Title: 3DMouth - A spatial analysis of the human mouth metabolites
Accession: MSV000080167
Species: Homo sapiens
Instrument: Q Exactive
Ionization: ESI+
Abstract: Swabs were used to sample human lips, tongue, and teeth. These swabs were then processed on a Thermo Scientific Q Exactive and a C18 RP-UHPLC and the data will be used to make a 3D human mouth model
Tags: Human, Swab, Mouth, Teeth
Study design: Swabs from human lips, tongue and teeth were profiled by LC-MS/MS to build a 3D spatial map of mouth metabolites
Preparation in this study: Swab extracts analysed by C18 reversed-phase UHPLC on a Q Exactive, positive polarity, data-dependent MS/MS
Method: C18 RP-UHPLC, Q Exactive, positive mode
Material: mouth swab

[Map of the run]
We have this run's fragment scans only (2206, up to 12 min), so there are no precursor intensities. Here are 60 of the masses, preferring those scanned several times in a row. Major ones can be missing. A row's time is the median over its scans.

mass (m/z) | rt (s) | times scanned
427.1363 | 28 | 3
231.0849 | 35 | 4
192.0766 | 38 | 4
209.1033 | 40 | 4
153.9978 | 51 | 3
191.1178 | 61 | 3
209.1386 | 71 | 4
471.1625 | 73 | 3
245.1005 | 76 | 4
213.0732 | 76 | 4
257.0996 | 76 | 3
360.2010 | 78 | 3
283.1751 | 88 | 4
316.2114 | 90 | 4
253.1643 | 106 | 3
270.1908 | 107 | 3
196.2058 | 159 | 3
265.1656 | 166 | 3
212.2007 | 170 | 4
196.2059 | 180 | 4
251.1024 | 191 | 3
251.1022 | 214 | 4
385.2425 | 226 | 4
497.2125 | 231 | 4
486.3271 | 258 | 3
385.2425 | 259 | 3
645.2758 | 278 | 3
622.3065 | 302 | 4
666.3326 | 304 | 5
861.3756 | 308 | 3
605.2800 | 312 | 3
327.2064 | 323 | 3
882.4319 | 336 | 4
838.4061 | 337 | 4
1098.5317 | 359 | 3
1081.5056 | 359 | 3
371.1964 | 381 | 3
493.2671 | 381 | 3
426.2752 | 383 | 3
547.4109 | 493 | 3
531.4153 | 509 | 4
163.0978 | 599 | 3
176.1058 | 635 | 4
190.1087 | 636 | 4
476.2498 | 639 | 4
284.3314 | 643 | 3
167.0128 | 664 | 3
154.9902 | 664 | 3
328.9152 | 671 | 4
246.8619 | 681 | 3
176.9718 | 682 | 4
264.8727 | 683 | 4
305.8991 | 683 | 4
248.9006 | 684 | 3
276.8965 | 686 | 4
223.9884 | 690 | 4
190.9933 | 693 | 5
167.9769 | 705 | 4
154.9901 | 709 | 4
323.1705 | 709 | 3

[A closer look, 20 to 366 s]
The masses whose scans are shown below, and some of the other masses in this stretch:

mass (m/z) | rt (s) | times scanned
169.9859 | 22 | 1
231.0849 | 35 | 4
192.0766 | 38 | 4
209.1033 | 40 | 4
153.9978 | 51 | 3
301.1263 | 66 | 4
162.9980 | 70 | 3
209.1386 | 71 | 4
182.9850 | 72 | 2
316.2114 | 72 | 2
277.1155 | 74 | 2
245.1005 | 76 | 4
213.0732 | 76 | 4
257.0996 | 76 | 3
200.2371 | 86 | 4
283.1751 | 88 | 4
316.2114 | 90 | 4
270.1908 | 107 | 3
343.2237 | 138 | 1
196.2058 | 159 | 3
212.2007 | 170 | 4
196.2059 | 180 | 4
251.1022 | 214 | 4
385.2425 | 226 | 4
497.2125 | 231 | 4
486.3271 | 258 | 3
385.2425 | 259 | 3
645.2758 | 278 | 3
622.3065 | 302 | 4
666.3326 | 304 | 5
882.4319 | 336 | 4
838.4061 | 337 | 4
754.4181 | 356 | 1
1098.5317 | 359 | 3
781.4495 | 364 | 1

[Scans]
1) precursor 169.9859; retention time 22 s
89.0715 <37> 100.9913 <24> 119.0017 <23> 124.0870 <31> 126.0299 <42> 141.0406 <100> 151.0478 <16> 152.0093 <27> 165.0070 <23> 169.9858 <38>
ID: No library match. No confident formula.

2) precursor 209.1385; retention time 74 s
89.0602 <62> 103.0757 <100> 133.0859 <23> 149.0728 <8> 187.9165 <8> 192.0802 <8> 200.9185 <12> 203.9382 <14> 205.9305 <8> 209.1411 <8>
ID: Likely COCCOCCOCCOCCO (C9H20O5, [M+H]+). Estimated probability 0.74. Class: Organooxygen compounds.
Assigned peaks:
  m/z 89.0602 C4H9O2+
  m/z 103.0757 C5H11O2+ (piece *CCOCCOC)
  m/z 209.1411 precursor
Structure candidates for C9H20O5 [M+H]+, most likely first:
  COCCOCCOCCOCCO, p=0.74
  something else, p=0.26

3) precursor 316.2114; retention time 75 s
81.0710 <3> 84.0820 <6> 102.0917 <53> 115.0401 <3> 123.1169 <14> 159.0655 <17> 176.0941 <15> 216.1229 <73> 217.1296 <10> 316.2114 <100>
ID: [M+H]+ of C16H29NO5; best candidate, uncertain: COC(=O)CCC(=O)OCCN1C(C)(C)CC(O)CC1(C)C. Estimated probability 0.63.
Assigned peaks:
  m/z 81.0710 C6H9+
  m/z 84.0820 C5H10N+
  m/z 102.0917 C5H12NO+
  m/z 123.1169 C9H15+
  m/z 159.0655 C7H11O4+
  m/z 216.1229 C10H18NO4+
  m/z 316.2114 precursor
Structure candidates for C16H29NO5 [M+H]+, most likely first:
  COC(=O)CCC(=O)OCCN1C(C)(C)CC(O)CC1(C)C, p=0.63
  C=C(CC(=O)OC)OOCCN1C(C)(C)CC(O)CC1(C)C, p=0.06
  COC(=O)CCC(=O)OCCN1C(C)(C)CCC(O)C1(C)C, p=0.03
  something else, p=0.28

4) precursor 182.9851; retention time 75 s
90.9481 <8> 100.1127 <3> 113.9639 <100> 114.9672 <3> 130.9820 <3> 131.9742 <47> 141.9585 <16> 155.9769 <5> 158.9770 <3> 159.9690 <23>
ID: Likely inorganic or metal-containing ion. Estimated probability 0.80.

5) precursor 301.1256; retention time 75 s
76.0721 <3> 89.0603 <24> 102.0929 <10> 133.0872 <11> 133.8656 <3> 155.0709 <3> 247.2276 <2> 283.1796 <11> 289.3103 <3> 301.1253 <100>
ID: C13H18N4NaO3+; most likely C13H18N4O3 as [M+Na]+. No structure assigned. This ion alone may not settle the call. Estimated probability 0.79.
Assigned peaks:
  m/z 102.0929 C5H12NO+
  m/z 301.1253 precursor

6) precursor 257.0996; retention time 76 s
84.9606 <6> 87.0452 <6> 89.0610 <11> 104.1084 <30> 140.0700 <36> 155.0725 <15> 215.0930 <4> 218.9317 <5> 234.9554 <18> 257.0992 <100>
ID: The ion is C10H18NaO6+. This ion alone may not settle the call.

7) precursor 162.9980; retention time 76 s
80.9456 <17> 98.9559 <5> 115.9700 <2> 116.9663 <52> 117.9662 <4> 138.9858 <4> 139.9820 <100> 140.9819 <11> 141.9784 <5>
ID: Likely inorganic or metal-containing ion. Estimated probability 0.80.

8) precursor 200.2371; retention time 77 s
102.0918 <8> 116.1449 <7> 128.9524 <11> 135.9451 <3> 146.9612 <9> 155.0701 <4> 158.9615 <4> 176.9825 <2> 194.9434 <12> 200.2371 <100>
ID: Best ion formula, uncertain: C13H30N+. This scan alone may not settle the call.

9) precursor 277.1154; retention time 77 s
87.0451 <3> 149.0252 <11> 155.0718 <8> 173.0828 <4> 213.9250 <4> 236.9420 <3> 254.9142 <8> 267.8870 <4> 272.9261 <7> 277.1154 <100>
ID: The ion is C12H18N2NaO4+. This ion alone may not settle the call.

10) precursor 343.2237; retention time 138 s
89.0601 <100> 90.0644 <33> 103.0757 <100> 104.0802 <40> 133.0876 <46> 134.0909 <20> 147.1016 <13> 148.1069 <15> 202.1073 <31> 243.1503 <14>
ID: [M+H]+ of C15H32O8; best candidate, uncertain: COCCOCCOCCOCCOCCOCCOCCO. Estimated probability 0.60. Class: Organooxygen compounds. The selected precursor is its M+2 isotope peak.

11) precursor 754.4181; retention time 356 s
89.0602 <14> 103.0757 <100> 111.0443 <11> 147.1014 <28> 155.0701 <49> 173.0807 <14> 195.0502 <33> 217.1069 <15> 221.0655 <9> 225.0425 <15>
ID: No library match. Formula candidates: C42H60NO11+, score 0.18; C39H64NO11S+, score 0.12. Small ions: 89.0602 C4H9O2+.

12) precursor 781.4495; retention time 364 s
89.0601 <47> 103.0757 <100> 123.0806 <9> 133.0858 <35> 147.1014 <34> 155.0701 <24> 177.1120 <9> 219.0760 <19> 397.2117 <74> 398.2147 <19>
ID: Best ion formula, uncertain: C38H69O16+. Estimated probability 0.53.
Assigned peaks:
  m/z 89.0601 C4H9O2+
  m/z 103.0757 C5H11O2+
  m/z 123.0806 C8H11O+
  m/z 147.1014 C7H15O3+
  m/z 177.1120 C8H17O4+
  m/z 397.2117 C17H33O10+

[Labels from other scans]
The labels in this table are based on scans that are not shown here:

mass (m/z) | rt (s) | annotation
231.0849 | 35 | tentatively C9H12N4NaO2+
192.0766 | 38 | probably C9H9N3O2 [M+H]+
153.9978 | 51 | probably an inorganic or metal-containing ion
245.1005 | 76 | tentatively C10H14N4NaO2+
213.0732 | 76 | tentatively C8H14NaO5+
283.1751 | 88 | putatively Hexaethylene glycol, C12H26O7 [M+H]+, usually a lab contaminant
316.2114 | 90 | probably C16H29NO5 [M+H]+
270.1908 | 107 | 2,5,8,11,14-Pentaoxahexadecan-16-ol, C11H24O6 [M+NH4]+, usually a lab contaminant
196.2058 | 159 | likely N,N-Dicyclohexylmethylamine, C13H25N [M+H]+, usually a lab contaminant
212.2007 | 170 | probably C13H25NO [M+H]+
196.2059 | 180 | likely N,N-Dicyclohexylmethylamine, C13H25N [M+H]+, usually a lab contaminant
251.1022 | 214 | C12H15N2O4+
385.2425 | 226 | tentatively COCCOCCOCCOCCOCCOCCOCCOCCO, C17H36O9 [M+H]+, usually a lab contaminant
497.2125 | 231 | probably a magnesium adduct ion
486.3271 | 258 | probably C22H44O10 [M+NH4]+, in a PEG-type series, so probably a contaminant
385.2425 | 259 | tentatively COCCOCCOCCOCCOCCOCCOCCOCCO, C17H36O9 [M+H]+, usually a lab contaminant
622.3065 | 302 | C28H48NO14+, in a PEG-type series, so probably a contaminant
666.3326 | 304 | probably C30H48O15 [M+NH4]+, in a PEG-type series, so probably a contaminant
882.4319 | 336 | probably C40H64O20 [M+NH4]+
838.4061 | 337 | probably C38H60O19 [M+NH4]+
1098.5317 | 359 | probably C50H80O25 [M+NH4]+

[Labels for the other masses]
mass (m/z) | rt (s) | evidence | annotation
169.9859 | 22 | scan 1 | no label
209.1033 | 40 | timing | probably [M+NH4]+ of the molecule that gives 192.0766 (C9H9N3O2)
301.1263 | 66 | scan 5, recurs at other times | probably C13H18N4O3 [M+Na]+ (perhaps background, or a peak's tail)
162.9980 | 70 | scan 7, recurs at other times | probably an inorganic or metal-containing ion (perhaps background, or a peak's tail)
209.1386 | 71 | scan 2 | likely COCCOCCOCCOCCO, C9H20O5 [M+H]+, usually a lab contaminant
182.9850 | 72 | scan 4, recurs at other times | probably an inorganic or metal-containing ion (perhaps background, or a peak's tail)
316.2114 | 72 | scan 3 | tentatively COC(=O)CCC(=O)OCCN1C(C)(C)CC(O)CC1(C)C, C16H29NO5 [M+H]+, usually a lab contaminant
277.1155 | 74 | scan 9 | probably C12H18N2NaO4+
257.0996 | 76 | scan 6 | probably C10H18NaO6+
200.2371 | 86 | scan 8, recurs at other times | tentatively C13H30N+ (perhaps background, or a peak's tail)
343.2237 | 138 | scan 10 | perhaps an isotope peak of C15H33O8+
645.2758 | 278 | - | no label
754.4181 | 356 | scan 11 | no label
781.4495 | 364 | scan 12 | tentatively C38H69O16+

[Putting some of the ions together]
- At 38 s, 2 masses probably come from one molecule, C9H9N3O2: 192.0766 [M+H]+ and 209.1033 [M+NH4]+.